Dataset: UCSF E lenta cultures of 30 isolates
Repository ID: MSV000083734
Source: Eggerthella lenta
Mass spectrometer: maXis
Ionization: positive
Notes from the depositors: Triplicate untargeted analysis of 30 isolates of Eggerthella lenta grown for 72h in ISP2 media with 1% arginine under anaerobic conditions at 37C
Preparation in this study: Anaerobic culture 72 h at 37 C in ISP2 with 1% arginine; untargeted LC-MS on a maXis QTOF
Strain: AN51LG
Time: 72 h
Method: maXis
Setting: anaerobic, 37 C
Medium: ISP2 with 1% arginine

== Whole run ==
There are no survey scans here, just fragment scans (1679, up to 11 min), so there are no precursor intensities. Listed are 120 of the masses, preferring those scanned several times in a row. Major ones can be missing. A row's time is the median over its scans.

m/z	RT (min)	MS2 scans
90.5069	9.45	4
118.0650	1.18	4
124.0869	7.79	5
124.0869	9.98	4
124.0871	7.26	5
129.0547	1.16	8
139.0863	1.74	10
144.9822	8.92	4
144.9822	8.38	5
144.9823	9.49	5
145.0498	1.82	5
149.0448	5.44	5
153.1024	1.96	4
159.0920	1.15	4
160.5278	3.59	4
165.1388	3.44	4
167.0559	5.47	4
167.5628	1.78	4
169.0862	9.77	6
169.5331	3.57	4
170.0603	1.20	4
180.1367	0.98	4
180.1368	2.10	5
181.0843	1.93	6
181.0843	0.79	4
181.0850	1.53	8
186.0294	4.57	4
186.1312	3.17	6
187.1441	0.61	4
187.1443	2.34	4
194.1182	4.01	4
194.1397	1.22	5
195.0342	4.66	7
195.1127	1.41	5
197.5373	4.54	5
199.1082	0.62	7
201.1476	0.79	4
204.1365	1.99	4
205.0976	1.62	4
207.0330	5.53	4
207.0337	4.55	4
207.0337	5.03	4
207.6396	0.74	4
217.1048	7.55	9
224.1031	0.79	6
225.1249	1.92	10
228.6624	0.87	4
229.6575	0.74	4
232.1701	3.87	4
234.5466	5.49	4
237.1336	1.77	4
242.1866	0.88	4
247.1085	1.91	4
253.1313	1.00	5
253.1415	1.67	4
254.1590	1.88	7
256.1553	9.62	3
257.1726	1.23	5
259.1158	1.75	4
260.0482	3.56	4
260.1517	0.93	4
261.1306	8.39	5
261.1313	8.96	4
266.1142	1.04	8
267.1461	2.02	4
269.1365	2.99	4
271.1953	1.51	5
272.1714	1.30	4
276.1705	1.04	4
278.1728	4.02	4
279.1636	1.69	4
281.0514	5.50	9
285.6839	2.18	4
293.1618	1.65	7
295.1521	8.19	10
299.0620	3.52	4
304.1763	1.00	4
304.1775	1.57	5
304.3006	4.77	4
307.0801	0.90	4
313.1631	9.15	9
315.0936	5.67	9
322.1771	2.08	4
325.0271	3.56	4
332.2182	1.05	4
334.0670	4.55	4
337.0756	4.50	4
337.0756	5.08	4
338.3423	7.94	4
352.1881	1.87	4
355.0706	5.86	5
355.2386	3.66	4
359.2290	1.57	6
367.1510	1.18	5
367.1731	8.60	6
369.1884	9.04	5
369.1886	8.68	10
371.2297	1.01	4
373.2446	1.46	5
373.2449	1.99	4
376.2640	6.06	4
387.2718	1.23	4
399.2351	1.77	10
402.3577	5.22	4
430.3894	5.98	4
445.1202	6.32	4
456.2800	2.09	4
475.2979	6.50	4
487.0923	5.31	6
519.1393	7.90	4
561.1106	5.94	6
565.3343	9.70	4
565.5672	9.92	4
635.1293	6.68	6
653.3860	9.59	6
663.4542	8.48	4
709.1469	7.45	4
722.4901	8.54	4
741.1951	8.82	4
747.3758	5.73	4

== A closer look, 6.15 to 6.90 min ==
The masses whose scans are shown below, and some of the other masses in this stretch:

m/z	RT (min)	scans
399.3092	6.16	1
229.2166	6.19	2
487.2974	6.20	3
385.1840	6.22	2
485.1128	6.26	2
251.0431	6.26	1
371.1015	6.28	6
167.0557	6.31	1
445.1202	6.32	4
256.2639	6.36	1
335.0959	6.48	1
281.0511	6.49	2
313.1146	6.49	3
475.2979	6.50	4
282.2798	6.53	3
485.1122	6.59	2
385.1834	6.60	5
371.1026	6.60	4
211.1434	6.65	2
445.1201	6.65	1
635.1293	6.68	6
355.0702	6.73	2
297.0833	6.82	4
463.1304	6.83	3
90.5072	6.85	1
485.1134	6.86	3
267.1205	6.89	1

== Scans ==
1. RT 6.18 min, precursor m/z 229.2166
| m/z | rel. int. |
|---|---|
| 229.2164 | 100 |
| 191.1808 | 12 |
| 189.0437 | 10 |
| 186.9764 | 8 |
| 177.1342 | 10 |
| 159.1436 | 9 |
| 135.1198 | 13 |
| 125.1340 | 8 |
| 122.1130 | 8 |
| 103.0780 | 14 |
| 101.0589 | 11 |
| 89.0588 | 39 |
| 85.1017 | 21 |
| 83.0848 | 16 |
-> Likely formula C14H28O2 ([M+H]+, ion C14H29O2+).

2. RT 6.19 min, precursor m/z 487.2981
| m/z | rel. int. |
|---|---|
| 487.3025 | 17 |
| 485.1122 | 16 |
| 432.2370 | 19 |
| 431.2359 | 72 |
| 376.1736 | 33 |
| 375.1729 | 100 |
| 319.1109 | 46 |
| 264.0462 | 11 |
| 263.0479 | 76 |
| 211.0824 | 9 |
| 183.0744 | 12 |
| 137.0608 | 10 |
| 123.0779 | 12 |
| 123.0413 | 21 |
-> [M+H]+ of C29H43O4P; best candidate, uncertain: CC(C)(C)c1cc2c(c(C(C)(C)C)c1)OP(=O)(O)Oc1c(cc(C(C)(C)C)cc1C(C)(C)C)C2. Class: Organic phosphoric acids and derivatives.
Peaks:
- 263.0479 C13H12O4P+
- 319.1109 C17H20O4P+
- 375.1729 C21H28O4P+
- 431.2359 C25H36O4P+ (C4H8 lost)
- 487.3025 precursor
Possible structures for C29H43O4P [M+H]+ (probability):
- CC(C)(C)c1cc2c(c(C(C)(C)C)c1)OP(=O)(O)Oc1c(cc(C(C)(C)C)cc1C(C)(C)C)C2, p=0.51
- COP1(=O)Oc2c(cc(C(C)(C)C)cc2C(C)(C)C)-c2cc(C(C)(C)C)cc(C(C)(C)C)c2O1, p=0.03
- CC(C)(C)c1cc(C(C)(C)C)c2cc1Cc1cc(c(C(C)(C)C)cc1C(C)(C)C)OP(=O)(O)O2, p=0.03
- none of these, p=0.43

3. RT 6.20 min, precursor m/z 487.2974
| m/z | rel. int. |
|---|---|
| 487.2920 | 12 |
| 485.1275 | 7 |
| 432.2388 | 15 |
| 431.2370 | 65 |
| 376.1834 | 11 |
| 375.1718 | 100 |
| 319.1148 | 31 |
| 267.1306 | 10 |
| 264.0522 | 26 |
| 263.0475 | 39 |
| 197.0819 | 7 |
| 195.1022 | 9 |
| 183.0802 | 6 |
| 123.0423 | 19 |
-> Likely formula C29H43O4P ([M+H]+, ion C29H44O4P+). This scan alone may not settle the call.
Peaks:
- 183.0802 C13H11O+
- 263.0475 C13H12O4P+
- 375.1718 C21H28O4P+
- 431.2370 C25H36O4P+ (C4H8 lost)
Possible structures for C29H43O4P [M+H]+ (probability):
- CC(C)(C)c1cc2c(c(C(C)(C)C)c1)OP(=O)(O)Oc1c(cc(C(C)(C)C)cc1C(C)(C)C)C2, p=0.41
- C=CC(C)(C)c1ccc(OP(=O)(O)Oc2ccc(C(C)(C)C)cc2C(C)(C)C)c(C(C)(C)C)c1, p=0.04
- none of these, p=0.55

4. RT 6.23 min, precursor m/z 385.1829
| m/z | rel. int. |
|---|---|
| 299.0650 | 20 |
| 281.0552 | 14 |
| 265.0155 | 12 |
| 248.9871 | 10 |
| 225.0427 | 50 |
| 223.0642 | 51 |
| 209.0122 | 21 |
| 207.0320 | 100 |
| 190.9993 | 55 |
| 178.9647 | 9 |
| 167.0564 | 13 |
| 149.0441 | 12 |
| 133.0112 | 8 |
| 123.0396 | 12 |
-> Reads as siloxane background ion.

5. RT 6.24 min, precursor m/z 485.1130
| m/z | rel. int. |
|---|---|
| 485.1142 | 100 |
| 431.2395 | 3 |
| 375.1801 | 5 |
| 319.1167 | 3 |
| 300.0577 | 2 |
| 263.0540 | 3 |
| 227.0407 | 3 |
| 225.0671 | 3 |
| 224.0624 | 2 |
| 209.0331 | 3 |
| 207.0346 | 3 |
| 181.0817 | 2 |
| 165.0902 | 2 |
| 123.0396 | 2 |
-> Ion formula probably C23H21F3N2NaO3S+. Another ion of the same compound would help confirm this.
Peaks:
- 123.0396 C3H8FN2S+
- 485.1142 precursor

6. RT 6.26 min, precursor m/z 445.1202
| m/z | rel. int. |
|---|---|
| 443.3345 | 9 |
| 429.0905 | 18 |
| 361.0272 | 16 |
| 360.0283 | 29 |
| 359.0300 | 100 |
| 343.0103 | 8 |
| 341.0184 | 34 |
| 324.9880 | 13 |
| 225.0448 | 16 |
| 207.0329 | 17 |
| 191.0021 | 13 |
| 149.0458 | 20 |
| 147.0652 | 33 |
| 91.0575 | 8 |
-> Reads as siloxane background ion.

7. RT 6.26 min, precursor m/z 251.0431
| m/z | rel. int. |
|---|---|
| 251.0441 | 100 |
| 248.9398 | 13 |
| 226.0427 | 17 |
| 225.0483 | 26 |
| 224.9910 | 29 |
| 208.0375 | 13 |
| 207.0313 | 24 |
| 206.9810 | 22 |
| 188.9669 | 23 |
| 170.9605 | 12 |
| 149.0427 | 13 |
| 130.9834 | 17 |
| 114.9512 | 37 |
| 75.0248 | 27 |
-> Precursor loses HNCO to 208.0375.

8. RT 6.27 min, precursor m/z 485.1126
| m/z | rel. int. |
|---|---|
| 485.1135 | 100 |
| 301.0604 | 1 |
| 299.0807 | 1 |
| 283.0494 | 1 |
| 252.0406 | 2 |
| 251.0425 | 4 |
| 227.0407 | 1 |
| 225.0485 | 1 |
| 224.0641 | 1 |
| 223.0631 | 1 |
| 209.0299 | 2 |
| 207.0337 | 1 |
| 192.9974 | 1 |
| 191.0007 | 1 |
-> Reads as siloxane background ion.

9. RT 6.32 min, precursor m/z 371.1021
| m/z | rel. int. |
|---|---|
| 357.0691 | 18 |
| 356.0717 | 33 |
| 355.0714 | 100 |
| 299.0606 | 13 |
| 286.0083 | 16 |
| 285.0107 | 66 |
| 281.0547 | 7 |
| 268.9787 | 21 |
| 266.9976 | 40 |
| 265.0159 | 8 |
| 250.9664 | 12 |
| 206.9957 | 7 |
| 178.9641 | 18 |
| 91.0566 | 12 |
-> Reads as siloxane background ion.

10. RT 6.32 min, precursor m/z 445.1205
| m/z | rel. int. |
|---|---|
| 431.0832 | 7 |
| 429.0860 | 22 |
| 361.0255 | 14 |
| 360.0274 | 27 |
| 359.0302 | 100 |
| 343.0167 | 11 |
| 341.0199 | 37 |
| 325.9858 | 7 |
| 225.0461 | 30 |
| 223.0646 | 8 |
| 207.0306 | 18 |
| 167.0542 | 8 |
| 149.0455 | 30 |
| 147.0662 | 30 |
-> Reads as siloxane background ion.

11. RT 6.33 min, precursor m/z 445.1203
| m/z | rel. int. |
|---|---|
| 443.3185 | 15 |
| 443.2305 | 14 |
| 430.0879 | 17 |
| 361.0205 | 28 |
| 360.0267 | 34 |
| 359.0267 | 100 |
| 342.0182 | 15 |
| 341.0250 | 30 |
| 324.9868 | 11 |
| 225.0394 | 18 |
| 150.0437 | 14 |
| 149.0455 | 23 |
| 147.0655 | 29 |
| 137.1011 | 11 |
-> Reads as siloxane background ion.

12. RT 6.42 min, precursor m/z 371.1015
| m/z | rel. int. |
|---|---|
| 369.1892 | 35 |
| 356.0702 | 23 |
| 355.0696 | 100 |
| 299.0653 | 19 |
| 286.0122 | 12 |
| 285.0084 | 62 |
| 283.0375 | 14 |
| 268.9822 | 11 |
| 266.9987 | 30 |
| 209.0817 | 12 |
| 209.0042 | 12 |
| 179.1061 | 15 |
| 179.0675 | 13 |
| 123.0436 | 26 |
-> Reads as siloxane background ion.

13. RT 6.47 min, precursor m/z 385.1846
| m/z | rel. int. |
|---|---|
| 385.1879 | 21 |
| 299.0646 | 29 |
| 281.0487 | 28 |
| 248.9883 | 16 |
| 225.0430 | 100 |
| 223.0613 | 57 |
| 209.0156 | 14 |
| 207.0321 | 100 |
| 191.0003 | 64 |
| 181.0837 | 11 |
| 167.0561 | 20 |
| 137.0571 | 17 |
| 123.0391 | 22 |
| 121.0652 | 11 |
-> Unknown.

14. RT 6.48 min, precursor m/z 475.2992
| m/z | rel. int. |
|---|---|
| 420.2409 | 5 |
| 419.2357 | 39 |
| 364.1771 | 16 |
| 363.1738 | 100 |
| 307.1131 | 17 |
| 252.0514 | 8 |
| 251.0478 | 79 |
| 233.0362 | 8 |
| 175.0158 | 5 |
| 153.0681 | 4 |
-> Likely formula C28H43O4P ([M+H]+, ion C28H44O4P+). Class: Organic phosphoric acids and derivatives.
Peaks:
- 153.0681 C5H14O3P+
- 175.0158 C6H8O4P+
- 233.0362 C12H10O3P+
- 251.0478 C12H12O4P+
- 363.1738 C20H28O4P+
- 419.2357 C24H36O4P+ (C4H8 lost)

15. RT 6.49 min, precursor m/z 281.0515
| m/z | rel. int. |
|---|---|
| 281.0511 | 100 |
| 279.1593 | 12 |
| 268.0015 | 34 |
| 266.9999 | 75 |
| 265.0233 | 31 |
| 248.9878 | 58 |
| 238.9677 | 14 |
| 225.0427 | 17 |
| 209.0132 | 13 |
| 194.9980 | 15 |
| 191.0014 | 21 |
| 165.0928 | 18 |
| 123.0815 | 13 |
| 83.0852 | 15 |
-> Reads as siloxane background ion.

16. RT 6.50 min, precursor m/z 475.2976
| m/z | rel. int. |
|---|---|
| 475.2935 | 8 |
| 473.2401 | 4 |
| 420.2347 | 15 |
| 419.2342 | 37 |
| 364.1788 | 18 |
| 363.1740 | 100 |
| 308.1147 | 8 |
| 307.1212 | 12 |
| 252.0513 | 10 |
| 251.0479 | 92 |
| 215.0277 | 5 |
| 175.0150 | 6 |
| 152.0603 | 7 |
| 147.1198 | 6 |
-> Likely formula C28H43O4P ([M+H]+, ion C28H44O4P+). Class: Organic phosphoric acids and derivatives.
Peaks:
- 175.0150 C6H8O4P+
- 251.0479 C12H12O4P+
- 363.1740 C20H28O4P+
- 419.2342 C24H36O4P+ (C4H8 lost)
- 475.2935 precursor
Possible structures for C28H43O4P [M+H]+ (probability):
- CC(C)(C)CC(C)(C)c1ccc(OP(=O)(O)Oc2ccc(C(C)(C)CC(C)(C)C)cc2)cc1, p=0.29
- bis(4-tert-butylphenyl) 2-ethylhexyl phosphate, CCCCC(CC)COP(=O)(Oc1ccc(C(C)(C)C)cc1)Oc1ccc(C(C)(C)C)cc1, p=0.11
- bis(4-octylphenyl) hydrogen phosphate, CCCCCCCCc1ccc(OP(=O)(O)Oc2ccc(CCCCCCCC)cc2)cc1, p=0.10
- 2-hexyldecyl diphenyl phosphate, CCCCCCCCC(CCCCCC)COP(=O)(Oc1ccccc1)Oc1ccccc1, p=0.05
- none of these, p=0.45

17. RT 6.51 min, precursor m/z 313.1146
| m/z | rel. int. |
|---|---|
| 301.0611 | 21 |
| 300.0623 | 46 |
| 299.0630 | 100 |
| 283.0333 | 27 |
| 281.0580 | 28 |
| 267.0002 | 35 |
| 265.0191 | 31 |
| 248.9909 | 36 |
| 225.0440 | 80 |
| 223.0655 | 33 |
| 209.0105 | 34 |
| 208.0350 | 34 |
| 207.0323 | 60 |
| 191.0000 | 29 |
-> Reads as siloxane background ion. This scan alone may not settle the call.

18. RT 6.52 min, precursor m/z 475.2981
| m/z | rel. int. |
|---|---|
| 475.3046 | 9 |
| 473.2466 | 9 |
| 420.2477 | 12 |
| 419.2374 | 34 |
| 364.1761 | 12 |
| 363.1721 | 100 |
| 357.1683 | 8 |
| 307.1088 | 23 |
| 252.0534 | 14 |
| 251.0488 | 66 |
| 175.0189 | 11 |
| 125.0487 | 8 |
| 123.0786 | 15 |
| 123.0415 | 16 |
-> Likely formula C28H43O4P ([M+H]+, ion C28H44O4P+). Class: Organic phosphoric acids and derivatives.
Peaks:
- 307.1088 C16H20O4P+
- 363.1721 C20H28O4P+
- 419.2374 C24H36O4P+ (C4H8 lost)
Possible structures for C28H43O4P [M+H]+ (probability):
- bis(4-tert-butylphenyl) 2-ethylhexyl phosphate, CCCCC(CC)COP(=O)(Oc1ccc(C(C)(C)C)cc1)Oc1ccc(C(C)(C)C)cc1, p=0.29
- CC(C)(C)CC(C)(C)c1ccc(OP(=O)(O)Oc2ccc(C(C)(C)CC(C)(C)C)cc2)cc1, p=0.20
- 2-hexyldecyl diphenyl phosphate, CCCCCCCCC(CCCCCC)COP(=O)(Oc1ccccc1)Oc1ccccc1, p=0.07
- bis(2,4-ditert-butylphenyl) hydrogen phosphate, CC(C)(C)c1ccc(OP(=O)(O)Oc2ccc(C(C)(C)C)cc2C(C)(C)C)c(C(C)(C)C)c1, p=0.05
- bis(4-octylphenyl) hydrogen phosphate, CCCCCCCCc1ccc(OP(=O)(O)Oc2ccc(CCCCCCCC)cc2)cc1, p=0.04
- none of these, p=0.35

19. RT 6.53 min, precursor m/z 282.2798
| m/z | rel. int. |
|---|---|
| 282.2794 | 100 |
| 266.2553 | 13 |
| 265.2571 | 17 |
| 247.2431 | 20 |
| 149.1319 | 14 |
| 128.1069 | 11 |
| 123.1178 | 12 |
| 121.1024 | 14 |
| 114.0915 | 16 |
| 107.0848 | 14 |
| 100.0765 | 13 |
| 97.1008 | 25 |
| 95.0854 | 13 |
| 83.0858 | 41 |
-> Tentatively the lipid FA 18:1 amide (C18H35NO, [M+H]+).
Peaks:
- 83.0858 C6H11+
- 95.0854 C7H11+
- 97.1008 C7H13+
- 100.0765 C5H10NO+
- 107.0848 C8H11+
- 114.0915 C6H12NO+
- 121.1024 C9H13+
- 123.1178 C9H15+
- 128.1069 C7H14NO+
- 149.1319 C11H17+
- 247.2431 C18H31+ (H2O + NH3 lost)
- 282.2794 precursor

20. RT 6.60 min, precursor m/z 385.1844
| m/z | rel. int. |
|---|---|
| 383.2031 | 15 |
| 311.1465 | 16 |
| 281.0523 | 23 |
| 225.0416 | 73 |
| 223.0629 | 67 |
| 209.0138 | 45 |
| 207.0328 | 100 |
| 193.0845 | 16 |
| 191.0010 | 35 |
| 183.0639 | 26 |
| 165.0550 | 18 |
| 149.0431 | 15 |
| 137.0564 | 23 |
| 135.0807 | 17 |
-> No confident match or formula.

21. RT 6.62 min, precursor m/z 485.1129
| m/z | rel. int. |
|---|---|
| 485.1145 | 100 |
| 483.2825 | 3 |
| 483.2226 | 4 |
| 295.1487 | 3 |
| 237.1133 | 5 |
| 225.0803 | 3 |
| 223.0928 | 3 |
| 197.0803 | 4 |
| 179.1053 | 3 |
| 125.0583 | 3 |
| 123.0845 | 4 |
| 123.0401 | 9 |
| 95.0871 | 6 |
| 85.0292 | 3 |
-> Ion formula probably C23H21F3N2NaO3S+. Another ion of the same compound would help confirm this.
Peaks:
- 85.0292 C4H5O2+
- 485.1145 precursor

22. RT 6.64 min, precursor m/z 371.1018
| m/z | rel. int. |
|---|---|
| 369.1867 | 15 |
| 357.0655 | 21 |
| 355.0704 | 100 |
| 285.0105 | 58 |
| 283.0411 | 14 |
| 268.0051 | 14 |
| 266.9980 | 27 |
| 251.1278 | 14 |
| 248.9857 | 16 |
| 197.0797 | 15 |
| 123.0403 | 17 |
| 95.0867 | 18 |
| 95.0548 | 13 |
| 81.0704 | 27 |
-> Reads as siloxane background ion.

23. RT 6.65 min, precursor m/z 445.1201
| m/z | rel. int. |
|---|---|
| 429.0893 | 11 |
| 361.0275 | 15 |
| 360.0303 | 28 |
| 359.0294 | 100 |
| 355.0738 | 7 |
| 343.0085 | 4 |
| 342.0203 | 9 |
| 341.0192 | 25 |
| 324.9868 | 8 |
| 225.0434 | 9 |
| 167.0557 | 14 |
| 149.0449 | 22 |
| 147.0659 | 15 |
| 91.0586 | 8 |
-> Reads as siloxane background ion.

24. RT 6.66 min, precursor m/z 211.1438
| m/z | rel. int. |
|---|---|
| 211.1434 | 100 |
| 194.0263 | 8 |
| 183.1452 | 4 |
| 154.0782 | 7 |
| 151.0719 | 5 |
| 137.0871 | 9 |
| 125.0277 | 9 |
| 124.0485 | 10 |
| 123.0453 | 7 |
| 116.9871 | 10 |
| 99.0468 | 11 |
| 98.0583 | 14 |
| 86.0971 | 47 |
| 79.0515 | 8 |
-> Ion formula probably C11H19N2O2+.

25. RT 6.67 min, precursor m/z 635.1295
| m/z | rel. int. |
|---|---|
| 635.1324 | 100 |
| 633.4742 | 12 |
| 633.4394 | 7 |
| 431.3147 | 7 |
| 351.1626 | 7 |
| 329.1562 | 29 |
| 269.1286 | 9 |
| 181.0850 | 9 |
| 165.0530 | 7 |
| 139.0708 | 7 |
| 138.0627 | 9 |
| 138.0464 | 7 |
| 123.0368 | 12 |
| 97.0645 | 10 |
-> No confident match or formula.

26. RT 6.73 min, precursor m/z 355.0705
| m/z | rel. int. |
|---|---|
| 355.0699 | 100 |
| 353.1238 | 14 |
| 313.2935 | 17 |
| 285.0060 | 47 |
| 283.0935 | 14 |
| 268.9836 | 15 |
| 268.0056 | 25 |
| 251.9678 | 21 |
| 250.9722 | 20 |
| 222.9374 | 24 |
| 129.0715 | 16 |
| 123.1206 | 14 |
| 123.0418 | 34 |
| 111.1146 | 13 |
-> Unassigned.

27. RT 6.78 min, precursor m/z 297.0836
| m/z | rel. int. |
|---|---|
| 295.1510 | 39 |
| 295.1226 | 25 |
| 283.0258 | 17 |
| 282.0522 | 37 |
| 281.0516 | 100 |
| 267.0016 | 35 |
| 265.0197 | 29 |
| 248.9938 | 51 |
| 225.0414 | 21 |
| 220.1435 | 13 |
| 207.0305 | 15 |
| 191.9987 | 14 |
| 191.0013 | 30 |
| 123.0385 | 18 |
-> Reads as siloxane background ion.

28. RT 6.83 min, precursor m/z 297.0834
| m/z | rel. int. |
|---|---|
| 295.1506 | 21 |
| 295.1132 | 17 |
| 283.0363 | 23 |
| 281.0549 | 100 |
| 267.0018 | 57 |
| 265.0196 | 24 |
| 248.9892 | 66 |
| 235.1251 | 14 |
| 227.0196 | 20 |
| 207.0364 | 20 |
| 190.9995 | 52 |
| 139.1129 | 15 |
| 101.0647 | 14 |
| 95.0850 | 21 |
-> Ion formula probably C12H13F3N2NaO2+. This scan alone may not settle the call. Some main peaks are unassigned, so the spectrum may be mixed.

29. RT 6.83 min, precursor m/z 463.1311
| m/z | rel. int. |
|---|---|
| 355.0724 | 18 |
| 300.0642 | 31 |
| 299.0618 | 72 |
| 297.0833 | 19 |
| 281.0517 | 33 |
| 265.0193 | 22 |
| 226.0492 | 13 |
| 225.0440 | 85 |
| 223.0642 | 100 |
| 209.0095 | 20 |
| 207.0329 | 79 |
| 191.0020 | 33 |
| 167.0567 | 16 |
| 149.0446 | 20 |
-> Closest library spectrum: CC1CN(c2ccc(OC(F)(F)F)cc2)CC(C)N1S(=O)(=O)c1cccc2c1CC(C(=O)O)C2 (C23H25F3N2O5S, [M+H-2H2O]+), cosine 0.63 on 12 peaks; too weak to name it.

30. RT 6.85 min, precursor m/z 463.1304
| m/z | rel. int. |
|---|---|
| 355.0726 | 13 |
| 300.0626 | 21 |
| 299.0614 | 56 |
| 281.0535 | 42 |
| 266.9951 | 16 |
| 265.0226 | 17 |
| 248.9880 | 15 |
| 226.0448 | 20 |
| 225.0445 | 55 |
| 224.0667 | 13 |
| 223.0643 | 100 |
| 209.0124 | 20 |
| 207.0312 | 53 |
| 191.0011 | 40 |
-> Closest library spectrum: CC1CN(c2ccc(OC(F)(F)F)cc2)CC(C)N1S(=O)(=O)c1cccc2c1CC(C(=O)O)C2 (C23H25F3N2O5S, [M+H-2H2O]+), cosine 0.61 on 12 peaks; too weak to name it.

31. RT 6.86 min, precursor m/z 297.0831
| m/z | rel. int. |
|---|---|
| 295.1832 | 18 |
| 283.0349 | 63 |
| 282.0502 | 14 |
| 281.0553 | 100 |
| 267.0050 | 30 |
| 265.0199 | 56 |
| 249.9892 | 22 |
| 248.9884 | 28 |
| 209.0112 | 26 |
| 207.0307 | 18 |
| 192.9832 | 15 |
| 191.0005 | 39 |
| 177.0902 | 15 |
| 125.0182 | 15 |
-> Ion formula probably C12H13F3N2NaO2+. Some main peaks are unassigned, so the spectrum may be mixed.

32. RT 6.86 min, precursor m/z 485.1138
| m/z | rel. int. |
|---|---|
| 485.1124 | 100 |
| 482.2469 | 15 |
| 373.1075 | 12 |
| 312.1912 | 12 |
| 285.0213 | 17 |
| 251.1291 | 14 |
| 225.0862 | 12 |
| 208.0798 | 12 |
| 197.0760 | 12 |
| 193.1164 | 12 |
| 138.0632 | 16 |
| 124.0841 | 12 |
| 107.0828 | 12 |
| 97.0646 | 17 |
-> Ion formula probably C23H21F3N2NaO3S+. Another ion of the same compound would help confirm this.
Peaks:
- 97.0646 C6H9O+
- 485.1124 precursor

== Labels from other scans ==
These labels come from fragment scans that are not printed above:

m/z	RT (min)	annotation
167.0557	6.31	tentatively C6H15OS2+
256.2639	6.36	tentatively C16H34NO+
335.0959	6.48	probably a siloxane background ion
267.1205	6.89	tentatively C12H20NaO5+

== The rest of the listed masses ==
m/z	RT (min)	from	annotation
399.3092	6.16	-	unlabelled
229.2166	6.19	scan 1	probably C14H28O2 [M+H]+
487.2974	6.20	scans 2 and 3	tentatively CC(C)(C)c1cc2c(c(C(C)(C)C)c1)OP(=O)(O)Oc1c(cc(C(C)(C)C)cc1C(C)(C)C)C2, C29H43O4P [M+H]+, usually a lab contaminant
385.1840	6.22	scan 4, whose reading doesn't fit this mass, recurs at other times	unlabelled (perhaps background, or a peak's tail)
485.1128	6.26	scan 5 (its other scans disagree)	tentatively C23H21F3N2NaO3S+
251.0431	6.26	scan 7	unlabelled
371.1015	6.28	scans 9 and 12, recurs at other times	probably a siloxane background ion (perhaps background, or a peak's tail)
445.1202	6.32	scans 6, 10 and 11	probably a siloxane background ion
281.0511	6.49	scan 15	probably a siloxane background ion
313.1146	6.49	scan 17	probably a siloxane background ion
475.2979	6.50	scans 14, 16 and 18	probably C28H43O4P [M+H]+
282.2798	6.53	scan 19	tentatively FA 18:1 amide, C18H35NO [M+H]+, usually a lab contaminant
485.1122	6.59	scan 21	tentatively C23H21F3N2NaO3S+
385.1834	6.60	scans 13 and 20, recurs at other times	unlabelled (perhaps background, or a peak's tail)
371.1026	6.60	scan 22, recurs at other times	probably a siloxane background ion (perhaps background, or a peak's tail)
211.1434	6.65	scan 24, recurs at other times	tentatively C11H19N2O2+ (perhaps background, or a peak's tail)
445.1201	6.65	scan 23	probably a siloxane background ion
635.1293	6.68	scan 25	unlabelled
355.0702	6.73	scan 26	unlabelled
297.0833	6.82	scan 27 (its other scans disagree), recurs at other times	probably a siloxane background ion (perhaps background, or a peak's tail)
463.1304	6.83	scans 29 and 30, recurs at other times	unlabelled (perhaps background, or a peak's tail)
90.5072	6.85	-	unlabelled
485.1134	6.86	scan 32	tentatively C23H21F3N2NaO3S+